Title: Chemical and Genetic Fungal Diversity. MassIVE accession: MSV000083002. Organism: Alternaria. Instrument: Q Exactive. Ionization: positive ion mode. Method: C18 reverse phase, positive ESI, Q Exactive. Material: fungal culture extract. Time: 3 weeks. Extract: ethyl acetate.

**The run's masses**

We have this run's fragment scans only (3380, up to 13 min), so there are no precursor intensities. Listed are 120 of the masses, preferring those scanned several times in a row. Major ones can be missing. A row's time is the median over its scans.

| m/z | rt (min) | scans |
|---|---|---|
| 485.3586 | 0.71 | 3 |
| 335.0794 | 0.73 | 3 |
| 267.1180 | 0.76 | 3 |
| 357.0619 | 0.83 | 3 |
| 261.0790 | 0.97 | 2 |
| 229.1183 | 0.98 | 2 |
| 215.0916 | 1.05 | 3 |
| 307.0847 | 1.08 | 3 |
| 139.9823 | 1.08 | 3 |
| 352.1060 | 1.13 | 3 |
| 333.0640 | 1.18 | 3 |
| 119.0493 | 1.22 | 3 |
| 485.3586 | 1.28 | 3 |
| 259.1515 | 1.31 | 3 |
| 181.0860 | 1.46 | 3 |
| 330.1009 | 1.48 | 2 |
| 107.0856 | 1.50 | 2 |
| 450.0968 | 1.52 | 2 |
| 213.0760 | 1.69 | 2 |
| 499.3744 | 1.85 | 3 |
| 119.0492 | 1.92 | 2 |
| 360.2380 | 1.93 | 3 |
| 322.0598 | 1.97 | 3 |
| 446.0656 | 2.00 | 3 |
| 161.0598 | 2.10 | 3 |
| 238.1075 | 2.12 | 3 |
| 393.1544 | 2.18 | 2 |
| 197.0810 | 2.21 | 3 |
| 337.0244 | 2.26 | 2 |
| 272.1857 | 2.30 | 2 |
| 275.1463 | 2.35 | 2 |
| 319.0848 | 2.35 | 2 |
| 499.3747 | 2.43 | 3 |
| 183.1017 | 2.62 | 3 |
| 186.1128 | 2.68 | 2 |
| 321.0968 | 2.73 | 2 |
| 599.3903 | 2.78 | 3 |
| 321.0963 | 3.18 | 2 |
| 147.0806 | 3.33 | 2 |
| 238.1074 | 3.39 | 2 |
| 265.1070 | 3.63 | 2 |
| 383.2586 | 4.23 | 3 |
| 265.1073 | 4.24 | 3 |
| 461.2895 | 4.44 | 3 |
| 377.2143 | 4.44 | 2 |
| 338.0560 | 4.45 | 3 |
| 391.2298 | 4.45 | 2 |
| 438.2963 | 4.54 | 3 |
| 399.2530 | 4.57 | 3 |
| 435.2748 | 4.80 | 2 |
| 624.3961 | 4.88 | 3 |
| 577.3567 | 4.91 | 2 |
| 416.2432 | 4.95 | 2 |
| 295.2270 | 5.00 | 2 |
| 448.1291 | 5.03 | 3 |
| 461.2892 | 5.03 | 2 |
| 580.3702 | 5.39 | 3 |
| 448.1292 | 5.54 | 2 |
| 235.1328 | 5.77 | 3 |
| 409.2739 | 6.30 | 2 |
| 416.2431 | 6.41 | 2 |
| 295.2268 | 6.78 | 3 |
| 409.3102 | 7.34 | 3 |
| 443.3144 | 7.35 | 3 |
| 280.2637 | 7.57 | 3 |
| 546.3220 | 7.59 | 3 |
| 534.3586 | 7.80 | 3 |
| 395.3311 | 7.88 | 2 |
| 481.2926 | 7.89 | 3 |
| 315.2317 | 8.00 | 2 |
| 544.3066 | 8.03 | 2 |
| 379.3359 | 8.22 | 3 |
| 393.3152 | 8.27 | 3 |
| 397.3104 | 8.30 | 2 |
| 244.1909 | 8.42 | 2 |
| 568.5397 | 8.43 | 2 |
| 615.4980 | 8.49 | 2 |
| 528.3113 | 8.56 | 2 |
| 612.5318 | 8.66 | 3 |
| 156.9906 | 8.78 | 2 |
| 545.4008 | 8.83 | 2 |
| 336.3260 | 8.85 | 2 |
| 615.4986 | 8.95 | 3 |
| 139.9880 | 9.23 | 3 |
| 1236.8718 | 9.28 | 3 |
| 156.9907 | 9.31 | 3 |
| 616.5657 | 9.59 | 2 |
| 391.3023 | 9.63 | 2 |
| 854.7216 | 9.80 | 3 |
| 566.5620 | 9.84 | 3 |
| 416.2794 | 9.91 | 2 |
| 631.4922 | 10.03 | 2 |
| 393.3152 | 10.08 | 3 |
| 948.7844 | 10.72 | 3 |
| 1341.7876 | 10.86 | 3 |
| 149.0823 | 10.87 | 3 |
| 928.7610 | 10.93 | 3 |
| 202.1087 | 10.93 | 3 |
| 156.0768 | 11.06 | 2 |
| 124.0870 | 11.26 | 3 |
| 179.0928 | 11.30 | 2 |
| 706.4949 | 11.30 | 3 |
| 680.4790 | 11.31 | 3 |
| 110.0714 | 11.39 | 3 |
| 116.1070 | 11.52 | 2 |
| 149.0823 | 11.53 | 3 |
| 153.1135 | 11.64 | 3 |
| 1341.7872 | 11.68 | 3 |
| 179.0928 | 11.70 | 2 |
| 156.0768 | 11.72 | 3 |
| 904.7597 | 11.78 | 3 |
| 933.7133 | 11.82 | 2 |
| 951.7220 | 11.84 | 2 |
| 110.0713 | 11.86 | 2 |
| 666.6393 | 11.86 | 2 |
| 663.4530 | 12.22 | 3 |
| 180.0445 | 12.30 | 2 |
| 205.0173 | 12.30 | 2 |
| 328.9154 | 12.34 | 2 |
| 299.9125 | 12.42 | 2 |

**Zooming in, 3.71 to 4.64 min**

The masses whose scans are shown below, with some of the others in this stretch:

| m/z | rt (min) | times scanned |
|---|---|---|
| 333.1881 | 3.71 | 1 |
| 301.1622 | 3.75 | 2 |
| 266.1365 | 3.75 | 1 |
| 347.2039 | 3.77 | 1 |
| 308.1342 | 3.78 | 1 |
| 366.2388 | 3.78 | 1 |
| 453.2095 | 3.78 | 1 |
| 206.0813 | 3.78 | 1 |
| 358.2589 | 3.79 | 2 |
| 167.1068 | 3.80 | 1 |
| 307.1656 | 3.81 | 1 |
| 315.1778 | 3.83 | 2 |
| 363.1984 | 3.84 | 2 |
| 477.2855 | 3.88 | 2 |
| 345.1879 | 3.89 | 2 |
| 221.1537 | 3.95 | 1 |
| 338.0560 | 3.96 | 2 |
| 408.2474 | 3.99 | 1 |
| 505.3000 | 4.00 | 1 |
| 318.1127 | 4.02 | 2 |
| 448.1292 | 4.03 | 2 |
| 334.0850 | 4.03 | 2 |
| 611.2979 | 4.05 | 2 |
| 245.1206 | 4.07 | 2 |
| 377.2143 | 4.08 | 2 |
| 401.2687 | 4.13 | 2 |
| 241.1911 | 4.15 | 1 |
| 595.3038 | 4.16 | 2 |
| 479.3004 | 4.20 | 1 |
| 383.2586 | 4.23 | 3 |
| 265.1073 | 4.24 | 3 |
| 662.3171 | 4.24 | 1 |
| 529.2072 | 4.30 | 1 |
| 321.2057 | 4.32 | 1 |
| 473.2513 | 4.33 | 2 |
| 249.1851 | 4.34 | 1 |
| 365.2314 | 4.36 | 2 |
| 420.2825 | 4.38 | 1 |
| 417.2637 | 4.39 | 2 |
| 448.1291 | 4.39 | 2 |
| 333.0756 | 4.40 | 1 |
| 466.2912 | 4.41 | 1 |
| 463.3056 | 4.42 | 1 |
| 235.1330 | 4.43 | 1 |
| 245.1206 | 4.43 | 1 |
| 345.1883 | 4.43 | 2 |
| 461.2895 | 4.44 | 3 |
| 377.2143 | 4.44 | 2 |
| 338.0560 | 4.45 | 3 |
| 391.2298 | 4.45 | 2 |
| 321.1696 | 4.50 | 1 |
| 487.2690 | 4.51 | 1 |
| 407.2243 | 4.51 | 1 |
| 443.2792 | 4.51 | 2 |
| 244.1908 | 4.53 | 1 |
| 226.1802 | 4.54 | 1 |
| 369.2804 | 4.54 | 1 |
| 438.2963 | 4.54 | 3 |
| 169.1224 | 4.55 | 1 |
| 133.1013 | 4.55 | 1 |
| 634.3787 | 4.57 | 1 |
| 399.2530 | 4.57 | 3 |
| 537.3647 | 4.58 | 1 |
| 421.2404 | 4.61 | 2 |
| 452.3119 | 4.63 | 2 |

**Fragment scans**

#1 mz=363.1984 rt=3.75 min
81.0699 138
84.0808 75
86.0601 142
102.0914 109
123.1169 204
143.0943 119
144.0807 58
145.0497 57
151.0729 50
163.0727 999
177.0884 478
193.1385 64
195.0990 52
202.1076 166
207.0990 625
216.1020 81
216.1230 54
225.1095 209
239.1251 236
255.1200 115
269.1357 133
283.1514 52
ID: Likely formula C13H26N6O6 ([M+H]+, ion C13H27N6O6+). Likely class: Organonitrogen compounds.
Chance of each structure for C13H26N6O6 [M+H]+: 0.46 COCN(CO)c1nc(N(CO)COC)nc(N(COC)COC)n1; 0.23 COCN(COC)c1nc(N(CO)CO)nc(N(COC)COC)n1; 0.31 none of these
Annotated peaks: 81.0699 C6H9+; 84.0808 C5H10N+; 86.0601 C4H8NO+; 102.0914 C5H12NO+; 123.1169 C9H15+; 144.0807 C10H10N+; 145.0497 C6H9O4+; 163.0727 C6H7N6+; 177.0884 C7H9N6+; 195.0990 C7H11N6O+; 202.1076 C9H16NO4+; 216.1230 C10H18NO4+; 269.1357 C10H17N6O3+; 283.1514 C11H19N6O3+

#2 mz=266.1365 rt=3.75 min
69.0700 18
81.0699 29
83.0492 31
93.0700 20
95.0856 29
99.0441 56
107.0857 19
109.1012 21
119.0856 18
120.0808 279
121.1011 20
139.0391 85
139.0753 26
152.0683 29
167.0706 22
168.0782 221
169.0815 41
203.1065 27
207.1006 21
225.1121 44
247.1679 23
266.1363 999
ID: Likely formula C12H21NO4 ([M+Na]+, ion C12H21NNaO4+). This ion alone may not settle the call.
Annotated peaks: 69.0700 C5H9+; 81.0699 C6H9+; 83.0492 C5H7O+; 93.0700 C7H9+; 95.0856 C7H11+; 99.0441 C5H7O2+; 107.0857 C8H11+; 109.1012 C8H13+; 119.0856 C9H11+; 120.0808 C8H10N+; 121.1011 C9H13+; 139.0391 C7H7O3+; 139.0753 C8H11O2+; 152.0683 C6H11NNaO2+; 167.0706 C9H11O3+; 225.1121 C12H17O4+; 266.1363 C12H21NNaO4+ (precursor)

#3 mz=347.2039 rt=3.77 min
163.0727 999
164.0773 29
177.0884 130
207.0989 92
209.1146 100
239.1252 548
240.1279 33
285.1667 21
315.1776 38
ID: Tentatively COCNc1nc(N(COC)COC)nc(N(COC)COC)n1 (C13H26N6O5, [M+H]+). Likely class: Triazines.
Chance of each structure for C13H26N6O5 [M+H]+: 0.69 COCNc1nc(N(COC)COC)nc(N(COC)COC)n1; 0.31 none of these
Annotated peaks: 163.0727 C6H7N6+; 177.0884 C7H9N6+

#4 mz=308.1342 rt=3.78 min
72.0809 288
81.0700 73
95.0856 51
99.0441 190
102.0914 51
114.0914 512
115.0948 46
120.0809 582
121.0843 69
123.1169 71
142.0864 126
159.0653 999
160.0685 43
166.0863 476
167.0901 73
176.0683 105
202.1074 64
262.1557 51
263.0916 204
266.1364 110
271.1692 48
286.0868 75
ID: Composition C12H22NO8+; not identified further. A better scan would help confirm this.
Annotated peaks: 81.0700 C6H9+; 95.0856 C7H11+; 99.0441 C5H7O2+; 123.1169 C9H15+; 159.0653 C7H11O4+; 166.0863 C9H12NO2+; 202.1074 C9H16NO4+

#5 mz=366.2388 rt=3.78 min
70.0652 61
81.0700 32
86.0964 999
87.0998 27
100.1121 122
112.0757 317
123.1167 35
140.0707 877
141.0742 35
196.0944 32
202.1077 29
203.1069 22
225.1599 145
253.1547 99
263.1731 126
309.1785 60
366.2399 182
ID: Small ions: 140.0707 C7H10NO2+, 112.0757 C6H10NO+, 100.1121 C6H14N+, 86.0964 C5H12N+, 70.0652 C4H8N+. Formula candidates: C19H32N3O4+ 0.49.

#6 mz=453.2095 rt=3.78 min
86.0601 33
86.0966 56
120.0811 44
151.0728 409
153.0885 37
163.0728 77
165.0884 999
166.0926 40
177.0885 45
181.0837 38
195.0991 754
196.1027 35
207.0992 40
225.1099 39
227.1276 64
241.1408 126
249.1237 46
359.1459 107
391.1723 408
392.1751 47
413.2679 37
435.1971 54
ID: Best ion formula, uncertain: C21H34NaO9+. A better scan would help confirm this.
Annotated peaks: 151.0728 C7H12NaO2+; 163.0728 C8H12NaO2+; 165.0884 C8H14NaO2+; 177.0885 C9H14NaO2+; 195.0991 C9H16NaO3+; 227.1276 C12H19O4+; 241.1408 C11H22NaO4+; 391.1723 C19H28NaO7+ (loss of C2H6O2)

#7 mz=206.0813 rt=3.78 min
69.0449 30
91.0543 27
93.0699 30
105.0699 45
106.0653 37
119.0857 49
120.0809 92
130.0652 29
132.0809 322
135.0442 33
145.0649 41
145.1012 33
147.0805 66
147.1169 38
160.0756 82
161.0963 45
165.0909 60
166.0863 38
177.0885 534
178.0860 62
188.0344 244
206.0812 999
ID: Best ion formula, uncertain: C11H12NO3+.

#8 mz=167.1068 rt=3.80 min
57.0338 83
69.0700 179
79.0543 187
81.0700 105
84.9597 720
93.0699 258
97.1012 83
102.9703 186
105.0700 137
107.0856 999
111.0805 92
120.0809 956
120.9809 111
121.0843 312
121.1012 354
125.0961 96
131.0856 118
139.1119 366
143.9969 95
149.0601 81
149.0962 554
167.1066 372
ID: Losses from the precursor: H2O to 149.0962, CO to 139.1119, CH2O2 to 121.1012, C2H4O2 to 107.0856. Small ions: 149.0962 C10H13O+, 139.1119 C9H15O+, 125.0961 C8H13O+, 121.1012 C9H13+, 120.0809 C8H10N+, 111.0805 C7H11O+, 107.0856 C8H11+, 105.0700 C8H9+, 97.1012 C7H13+, 93.0699 C7H9+, 81.0700 C6H9+, 79.0543 C6H7+, 69.0700 C5H9+, 57.0338 C3H5O+.

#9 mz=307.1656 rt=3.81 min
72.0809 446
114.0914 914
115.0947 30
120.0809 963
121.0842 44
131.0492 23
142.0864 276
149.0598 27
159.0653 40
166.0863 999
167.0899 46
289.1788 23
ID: [M+H]+ of C16H22N2O4; a weak lead is Acetyl-valyl-phenylalanine, CC(=O)NC(C(=O)NC(Cc1ccccc1)C(=O)O)C(C)C or something close to it. Likely class: Carboxylic acids and derivatives.
Annotated peaks: 72.0809 C4H10N+; 114.0914 C6H12NO+; 120.0809 C8H10N+; 142.0864 C7H12NO2+; 166.0863 C9H12NO2+

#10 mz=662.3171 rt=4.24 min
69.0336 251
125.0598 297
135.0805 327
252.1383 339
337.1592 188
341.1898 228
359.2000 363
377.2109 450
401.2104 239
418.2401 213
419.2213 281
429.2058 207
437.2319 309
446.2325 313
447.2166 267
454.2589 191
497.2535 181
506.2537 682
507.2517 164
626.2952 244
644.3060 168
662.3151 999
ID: Best ion formula, uncertain: C34H48NO12+.
Annotated peaks: 69.0336 C4H5O+; 125.0598 C7H9O2+; 135.0805 C9H11O+; 252.1383 C17H18NO+; 337.1592 C25H21O+; 341.1898 C25H25O+; 359.2000 C25H27O2+; 377.2109 C25H29O3+; 419.2213 C27H31O4+; 437.2319 C27H33O5+; 454.2589 C27H36NO5+; 497.2535 C29H37O7+; 626.2952 C34H44NO10+ (loss of 2 H2O); 644.3060 C34H46NO11+ (loss of H2O); 662.3151 C34H48NO12+ (precursor)

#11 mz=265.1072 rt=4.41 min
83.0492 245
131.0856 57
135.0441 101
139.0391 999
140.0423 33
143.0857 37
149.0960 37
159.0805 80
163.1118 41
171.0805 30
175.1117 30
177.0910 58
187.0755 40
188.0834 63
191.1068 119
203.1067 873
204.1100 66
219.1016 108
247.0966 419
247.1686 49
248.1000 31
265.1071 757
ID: Composition C14H17O5+; not identified further.
Annotated peaks: 83.0492 C5H7O+; 131.0856 C10H11+; 135.0441 C8H7O2+; 139.0391 C7H7O3+; 159.0805 C11H11O+; 163.1118 C11H15O+; 177.0910 C11H13O2+ (loss of C3H4O3); 187.0755 C12H11O2+ (loss of C2H6O3); 191.1068 C12H15O2+ (loss of C2H2O3); 203.1067 C13H15O2+ (loss of CH2O3); 219.1016 C13H15O3+ (loss of CH2O2); 247.0966 C14H15O4+ (loss of H2O); 265.1071 C14H17O5+ (precursor)

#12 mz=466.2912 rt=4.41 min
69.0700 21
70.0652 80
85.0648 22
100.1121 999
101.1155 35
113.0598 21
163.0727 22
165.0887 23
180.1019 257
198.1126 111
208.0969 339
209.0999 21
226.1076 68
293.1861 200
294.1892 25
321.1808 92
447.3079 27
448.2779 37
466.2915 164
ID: Best ion formula, uncertain: C24H40N3O6+.
Annotated peaks: 70.0652 C4H8N+; 100.1121 C6H14N+; 180.1019 C10H14NO2+; 198.1126 C10H16NO3+; 208.0969 C11H14NO3+; 226.1076 C11H16NO4+; 293.1861 C16H25N2O3+; 321.1808 C17H25N2O4+; 466.2915 C24H40N3O6+ (precursor)

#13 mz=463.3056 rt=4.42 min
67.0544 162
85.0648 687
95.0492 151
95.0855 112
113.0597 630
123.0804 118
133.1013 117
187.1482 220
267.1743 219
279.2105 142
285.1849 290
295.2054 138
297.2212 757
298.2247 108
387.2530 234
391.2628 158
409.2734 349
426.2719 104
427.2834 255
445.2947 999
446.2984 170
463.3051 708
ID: Composition C27H43O6+; not identified further. Likely class: Steroids and steroid derivatives.
Annotated peaks: 67.0544 C5H7+; 85.0648 C5H9O+; 95.0492 C6H7O+; 95.0855 C7H11+; 113.0597 C6H9O2+; 123.0804 C8H11O+; 133.1013 C10H13+; 187.1482 C14H19+; 285.1849 C19H25O2+; 297.2212 C21H29O+; 387.2530 C24H35O4+ (loss of C3H8O2); 391.2628 C27H35O2+; 409.2734 C27H37O3+ (loss of 3 H2O); 427.2834 C27H39O4+ (loss of 2 H2O); 445.2947 C27H41O5+ (loss of H2O); 463.3051 C27H43O6+ (precursor)

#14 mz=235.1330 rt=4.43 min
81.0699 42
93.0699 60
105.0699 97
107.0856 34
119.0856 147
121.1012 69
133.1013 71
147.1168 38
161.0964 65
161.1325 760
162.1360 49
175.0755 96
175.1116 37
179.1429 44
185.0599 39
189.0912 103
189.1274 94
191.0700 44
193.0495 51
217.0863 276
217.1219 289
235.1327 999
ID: Composition C14H19O3+; not identified further.
Annotated peaks: 81.0699 C6H9+; 93.0699 C7H9+; 105.0699 C8H9+; 107.0856 C8H11+; 119.0856 C9H11+; 121.1012 C9H13+; 133.1013 C10H13+; 147.1168 C11H15+ (loss of C3H4O3); 161.0964 C11H13O+ (loss of C3H6O2); 161.1325 C12H17+ (loss of C2H2O3); 175.0755 C11H11O2+ (loss of C3H8O); 175.1116 C12H15O+ (loss of C2H4O2); 179.1429 C12H19O+ (loss of C2O2); 189.0912 C12H13O2+ (loss of C2H6O); 189.1274 C13H17O+ (loss of CH2O2); 191.0700 C11H11O3+ (loss of C3H8); 217.1219 C14H17O2+ (loss of H2O); 235.1327 C14H19O3+ (precursor)

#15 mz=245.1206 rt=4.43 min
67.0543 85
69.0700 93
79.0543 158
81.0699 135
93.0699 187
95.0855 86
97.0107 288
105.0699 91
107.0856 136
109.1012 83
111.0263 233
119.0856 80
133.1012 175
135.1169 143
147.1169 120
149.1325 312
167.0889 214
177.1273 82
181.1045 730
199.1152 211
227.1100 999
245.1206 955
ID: Composition C12H21O3S+; not identified further.
Annotated peaks: 67.0543 C5H7+; 69.0700 C5H9+; 79.0543 C6H7+; 81.0699 C6H9+; 93.0699 C7H9+; 95.0855 C7H11+; 97.0107 C5H5S+; 105.0699 C8H9+; 107.0856 C8H11+; 109.1012 C8H13+; 111.0263 C6H7S+; 119.0856 C9H11+; 133.1012 C10H13+; 135.1169 C10H15+; 147.1169 C11H15+; 149.1325 C11H17+ (loss of CH4O3S); 167.0889 C10H15S+ (loss of C2H6O3); 177.1273 C12H17O+; 181.1045 C11H17S+ (loss of CH2O2 + H2O); 199.1152 C11H19OS+ (loss of CH2O2); 227.1100 C12H19O2S+ (loss of H2O); 245.1206 C12H21O3S+ (precursor)

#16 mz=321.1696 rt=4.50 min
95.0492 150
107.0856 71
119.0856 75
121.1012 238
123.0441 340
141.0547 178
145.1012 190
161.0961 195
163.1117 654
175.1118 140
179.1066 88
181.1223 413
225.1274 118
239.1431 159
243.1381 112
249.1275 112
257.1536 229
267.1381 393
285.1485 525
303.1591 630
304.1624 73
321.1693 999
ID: Likely formula C18H24O5 ([M+H]+, ion C18H25O5+).
Chance of each structure for C18H24O5 [M+H]+: 0.04 CC12CCC3C(CCC4(O)C(O)C(=O)C=CC34O)C1CCC2=O; 0.03 Tricycloalternarene L, CC(CCC(=O)O)C1=CCC2(C)OC3=C(CC12)C(=O)CCC3O; 0.03 Tricycloalternarene a, CC(CCC(=O)O)C1=CCC2(C)OC3=C(CC12)C(=O)C(O)CC3; 0.90 none of these
Annotated peaks: 95.0492 C6H7O+; 107.0856 C8H11+; 119.0856 C9H11+; 121.1012 C9H13+; 123.0441 C7H7O2+; 141.0547 C7H9O3+; 145.1012 C11H13+; 161.0961 C11H13O+; 163.1117 C11H15O+; 175.1118 C12H15O+; 179.1066 C11H15O2+; 181.1223 C11H17O2+; 225.1274 C16H17O+; 239.1431 C17H19O+; 243.1381 C16H19O2+ (loss of C2H6O3); 249.1275 C18H17O+; 257.1536 C17H21O2+ (loss of CH2O2 + H2O); 267.1381 C18H19O2+ (loss of 3 H2O); 285.1485 C18H21O3+ (loss of 2 H2O); 303.1591 C18H23O4+ (loss of H2O); 321.1693 C18H25O5+ (precursor)

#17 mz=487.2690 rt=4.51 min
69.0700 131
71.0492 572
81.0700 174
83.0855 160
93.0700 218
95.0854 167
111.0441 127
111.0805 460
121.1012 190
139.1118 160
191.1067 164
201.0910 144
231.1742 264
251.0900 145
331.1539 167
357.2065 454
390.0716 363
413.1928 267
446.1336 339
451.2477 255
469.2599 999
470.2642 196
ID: Composition C28H39O7+; not identified further.
Annotated peaks: 69.0700 C5H9+; 71.0492 C4H7O+; 81.0700 C6H9+; 83.0855 C6H11+; 93.0700 C7H9+; 95.0854 C7H11+; 111.0441 C6H7O2+; 111.0805 C7H11O+; 121.1012 C9H13+; 139.1118 C9H15O+; 191.1067 C12H15O2+; 201.0910 C13H13O2+; 231.1742 C16H23O+; 331.1539 C19H23O5+; 357.2065 C22H29O4+; 451.2477 C28H35O5+ (loss of 2 H2O); 469.2599 C28H37O6+ (loss of H2O)

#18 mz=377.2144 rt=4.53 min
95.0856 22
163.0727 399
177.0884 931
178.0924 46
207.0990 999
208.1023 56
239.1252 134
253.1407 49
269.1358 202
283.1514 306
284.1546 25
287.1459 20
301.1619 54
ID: Level 2: C14H28N6O6 | [M+H]+ | O(C)CN(COC)c1nc(N(CO)COC)nc(N(COC)COC)n1.
Annotated peaks: 95.0856 C7H11+; 163.0727 C6H7N6+; 177.0884 C7H9N6+; 207.0990 C8H11N6O+; 283.1514 C11H19N6O3+; 287.1459 C10H19N6O4+ (loss of C4H10O2); 301.1619 C11H21N6O4+ (loss of C3H8O2)

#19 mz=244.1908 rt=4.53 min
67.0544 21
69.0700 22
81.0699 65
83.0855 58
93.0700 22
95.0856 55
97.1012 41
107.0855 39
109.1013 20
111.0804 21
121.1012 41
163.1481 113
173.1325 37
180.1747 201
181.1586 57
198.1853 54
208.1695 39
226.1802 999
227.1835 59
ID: Likely formula C13H25NO3 ([M+H]+, ion C13H26NO3+). Likely class: Fatty Acyls.
Chance of each structure for C13H25NO3 [M+H]+: 0.21 13-amino-13-oxotridecanoic acid, NC(=O)CCCCCCCCCCCC(=O)O (in silico); 0.79 none of these
Annotated peaks: 81.0699 C6H9+; 83.0855 C6H11+; 95.0856 C7H11+; 97.1012 C7H13+; 121.1012 C9H13+; 163.1481 C12H19+; 180.1747 C12H22N+ (loss of CH2O2 + H2O); 181.1586 C12H21O+ (loss of CH5NO2); 198.1853 C12H24NO+ (loss of CH2O2); 226.1802 C13H24NO2+ (loss of H2O)

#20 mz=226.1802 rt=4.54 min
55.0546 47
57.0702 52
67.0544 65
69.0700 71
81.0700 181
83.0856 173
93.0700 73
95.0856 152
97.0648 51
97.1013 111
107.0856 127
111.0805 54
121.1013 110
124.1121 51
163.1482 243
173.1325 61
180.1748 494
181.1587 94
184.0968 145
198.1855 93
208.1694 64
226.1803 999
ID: Appears at about the same time as scan 19, and the two masses fit one molecule, C13H25NO3, as [M+H]+ there and [M+H-H2O]+ here. So this ion is probably C13H24NO2+.
Annotated peaks: 55.0546 C4H7+; 57.0702 C4H9+; 67.0544 C5H7+; 69.0700 C5H9+; 81.0700 C6H9+; 83.0856 C6H11+; 93.0700 C7H9+; 95.0856 C7H11+; 97.0648 C6H9O+; 97.1013 C7H13+; 107.0856 C8H11+; 111.0805 C7H11O+; 121.1013 C9H13+; 124.1121 C8H14N+; 163.1482 C12H19+ (loss of CH5NO2); 173.1325 C13H17+ (loss of 2 H2O + NH3); 180.1748 C12H22N+ (loss of CH2O2); 181.1587 C12H21O+ (loss of CH3NO); 198.1855 C12H24NO+ (loss of CO); 208.1694 C13H22NO+ (loss of H2O); 226.1803 C13H24NO2+ (precursor)

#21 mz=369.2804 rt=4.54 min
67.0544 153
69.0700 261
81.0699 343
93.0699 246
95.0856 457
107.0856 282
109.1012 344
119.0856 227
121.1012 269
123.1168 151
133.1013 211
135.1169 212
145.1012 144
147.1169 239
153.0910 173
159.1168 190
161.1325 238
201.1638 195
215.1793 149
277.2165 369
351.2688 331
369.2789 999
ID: Best ion formula, uncertain: C25H37O2+.
Annotated peaks: 67.0544 C5H7+; 69.0700 C5H9+; 81.0699 C6H9+; 93.0699 C7H9+; 95.0856 C7H11+; 107.0856 C8H11+; 109.1012 C8H13+; 119.0856 C9H11+; 121.1012 C9H13+; 123.1168 C9H15+; 133.1013 C10H13+; 135.1169 C10H15+; 145.1012 C11H13+; 147.1169 C11H15+; 153.0910 C9H13O2+; 159.1168 C12H15+; 161.1325 C12H17+; 201.1638 C15H21+; 215.1793 C16H23+; 277.2165 C18H29O2+ (loss of C7H8); 351.2688 C25H35O+ (loss of H2O); 369.2789 C25H37O2+ (precursor)

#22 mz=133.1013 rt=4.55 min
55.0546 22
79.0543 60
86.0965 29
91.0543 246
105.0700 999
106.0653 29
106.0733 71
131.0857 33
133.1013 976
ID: Composition C10H13+; not identified further.
Annotated peaks: 79.0543 C6H7+ (loss of C4H6); 91.0543 C7H7+ (loss of C3H6); 105.0700 C8H9+ (loss of C2H4); 133.1013 C10H13+ (precursor)

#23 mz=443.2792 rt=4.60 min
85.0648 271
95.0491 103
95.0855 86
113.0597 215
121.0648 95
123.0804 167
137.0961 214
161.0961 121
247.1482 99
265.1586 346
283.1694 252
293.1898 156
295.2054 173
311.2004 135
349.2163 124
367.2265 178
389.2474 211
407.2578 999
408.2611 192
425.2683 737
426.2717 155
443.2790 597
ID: Composition C27H39O5+; not identified further.
Annotated peaks: 85.0648 C5H9O+; 95.0491 C6H7O+; 95.0855 C7H11+; 113.0597 C6H9O2+; 121.0648 C8H9O+; 123.0804 C8H11O+; 137.0961 C9H13O+; 161.0961 C11H13O+; 265.1586 C19H21O+; 283.1694 C19H23O2+; 293.1898 C21H25O+; 295.2054 C21H27O+; 311.2004 C21H27O2+; 349.2163 C24H29O2+; 367.2265 C24H31O3+ (loss of C3H8O2); 389.2474 C27H33O2+ (loss of 3 H2O); 407.2578 C27H35O3+ (loss of 2 H2O); 425.2683 C27H37O4+ (loss of H2O); 443.2790 C27H39O5+ (precursor)

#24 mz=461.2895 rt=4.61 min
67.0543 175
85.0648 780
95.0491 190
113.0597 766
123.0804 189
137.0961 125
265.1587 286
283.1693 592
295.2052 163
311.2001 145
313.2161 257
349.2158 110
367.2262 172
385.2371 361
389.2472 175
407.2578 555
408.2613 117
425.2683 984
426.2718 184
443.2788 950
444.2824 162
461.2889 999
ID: Composition C27H41O6+; not identified further.
Annotated peaks: 67.0543 C5H7+; 85.0648 C5H9O+; 95.0491 C6H7O+; 113.0597 C6H9O2+; 123.0804 C8H11O+; 137.0961 C9H13O+; 283.1693 C19H23O2+; 295.2052 C21H27O+; 311.2001 C21H27O2+; 313.2161 C21H29O2+; 349.2158 C24H29O2+; 367.2262 C24H31O3+; 385.2371 C24H33O4+ (loss of C3H8O2); 389.2472 C27H33O2+; 407.2578 C27H35O3+ (loss of 3 H2O); 425.2683 C27H37O4+ (loss of 2 H2O); 443.2788 C27H39O5+ (loss of H2O); 461.2889 C27H41O6+ (precursor)

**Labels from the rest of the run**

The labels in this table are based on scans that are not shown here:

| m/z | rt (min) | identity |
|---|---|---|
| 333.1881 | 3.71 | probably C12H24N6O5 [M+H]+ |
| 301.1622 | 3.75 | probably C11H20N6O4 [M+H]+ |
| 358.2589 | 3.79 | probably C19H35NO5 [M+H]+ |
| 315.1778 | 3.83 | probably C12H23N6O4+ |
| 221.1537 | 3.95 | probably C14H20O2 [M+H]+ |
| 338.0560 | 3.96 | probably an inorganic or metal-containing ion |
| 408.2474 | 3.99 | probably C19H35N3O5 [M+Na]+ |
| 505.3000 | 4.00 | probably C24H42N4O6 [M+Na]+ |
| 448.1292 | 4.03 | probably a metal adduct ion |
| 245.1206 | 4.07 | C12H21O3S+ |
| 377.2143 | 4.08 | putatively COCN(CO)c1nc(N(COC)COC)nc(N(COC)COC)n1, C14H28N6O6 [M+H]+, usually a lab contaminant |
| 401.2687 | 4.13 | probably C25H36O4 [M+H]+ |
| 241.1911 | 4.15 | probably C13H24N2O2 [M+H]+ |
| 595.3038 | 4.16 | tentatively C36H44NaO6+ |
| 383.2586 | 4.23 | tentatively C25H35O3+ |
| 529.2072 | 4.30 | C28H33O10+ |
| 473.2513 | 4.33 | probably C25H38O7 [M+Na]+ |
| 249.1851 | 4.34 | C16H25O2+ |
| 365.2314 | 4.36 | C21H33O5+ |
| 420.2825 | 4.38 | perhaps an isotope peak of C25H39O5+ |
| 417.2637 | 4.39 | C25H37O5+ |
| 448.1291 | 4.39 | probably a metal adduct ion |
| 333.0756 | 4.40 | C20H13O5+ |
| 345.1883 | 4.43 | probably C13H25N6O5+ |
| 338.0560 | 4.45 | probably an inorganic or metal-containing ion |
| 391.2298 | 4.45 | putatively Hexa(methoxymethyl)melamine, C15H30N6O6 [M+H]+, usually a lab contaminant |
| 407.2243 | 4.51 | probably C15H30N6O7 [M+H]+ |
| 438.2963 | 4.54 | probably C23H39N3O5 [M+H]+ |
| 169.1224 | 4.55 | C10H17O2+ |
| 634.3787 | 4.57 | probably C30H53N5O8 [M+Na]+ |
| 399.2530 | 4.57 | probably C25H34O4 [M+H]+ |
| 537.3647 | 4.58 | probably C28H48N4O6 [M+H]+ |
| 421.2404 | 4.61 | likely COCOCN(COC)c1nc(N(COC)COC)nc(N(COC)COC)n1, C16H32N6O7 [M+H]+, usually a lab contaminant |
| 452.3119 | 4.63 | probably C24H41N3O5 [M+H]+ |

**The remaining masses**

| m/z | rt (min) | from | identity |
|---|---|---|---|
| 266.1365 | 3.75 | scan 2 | probably C12H21NO4 [M+Na]+ |
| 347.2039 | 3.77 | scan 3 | tentatively COCNc1nc(N(COC)COC)nc(N(COC)COC)n1, C13H26N6O5 [M+H]+, usually a lab contaminant |
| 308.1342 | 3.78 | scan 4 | probably C12H22NO8+ |
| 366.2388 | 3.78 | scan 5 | unknown |
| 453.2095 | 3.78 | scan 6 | tentatively C21H34NaO9+ |
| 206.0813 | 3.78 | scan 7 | tentatively C11H12NO3+ |
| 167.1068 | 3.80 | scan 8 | unknown |
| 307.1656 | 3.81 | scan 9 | tentatively Acetyl-valyl-phenylalanine or an isomer, C16H22N2O4 [M+H]+ |
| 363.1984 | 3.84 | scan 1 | probably C13H26N6O6 [M+H]+ |
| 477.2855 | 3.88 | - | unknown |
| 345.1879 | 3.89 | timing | probably [M+H-H2O]+ of the molecule that gives 363.1984 (C13H26N6O6) |
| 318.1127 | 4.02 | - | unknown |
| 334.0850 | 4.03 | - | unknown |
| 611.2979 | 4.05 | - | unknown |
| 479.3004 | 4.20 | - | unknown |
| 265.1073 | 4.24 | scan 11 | C14H17O5+ |
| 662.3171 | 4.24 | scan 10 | tentatively C34H48NO12+ |
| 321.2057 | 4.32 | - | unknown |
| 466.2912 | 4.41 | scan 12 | tentatively C24H40N3O6+ |
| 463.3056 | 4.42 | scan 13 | C27H43O6+ |
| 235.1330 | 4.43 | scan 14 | C14H19O3+ |
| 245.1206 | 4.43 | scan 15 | C12H21O3S+ |
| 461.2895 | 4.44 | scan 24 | C27H41O6+ |
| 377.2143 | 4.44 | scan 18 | putatively COCN(CO)c1nc(N(COC)COC)nc(N(COC)COC)n1, C14H28N6O6 [M+H]+, usually a lab contaminant |
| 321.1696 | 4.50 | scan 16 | probably C18H24O5 [M+H]+ |
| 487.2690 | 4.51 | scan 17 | C28H39O7+ |
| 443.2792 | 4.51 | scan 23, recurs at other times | C27H39O5+ (perhaps background, or a peak's tail) |
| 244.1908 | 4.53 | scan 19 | probably C13H25NO3 [M+H]+ |
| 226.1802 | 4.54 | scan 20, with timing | probably [M+H-H2O]+ of the molecule that gives 244.1908 (C13H25NO3) |
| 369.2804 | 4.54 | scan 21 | tentatively C25H37O2+ |
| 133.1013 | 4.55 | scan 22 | C10H13+ |

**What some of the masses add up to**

- At 3.84 min, 2 masses probably come from one molecule, C13H26N6O6: 363.1984 [M+H]+ and 345.1879 [M+H-H2O]+.
- At 4.53 min, 2 masses probably come from one molecule, C13H25NO3: 244.1908 [M+H]+ and 226.1802 [M+H-H2O]+.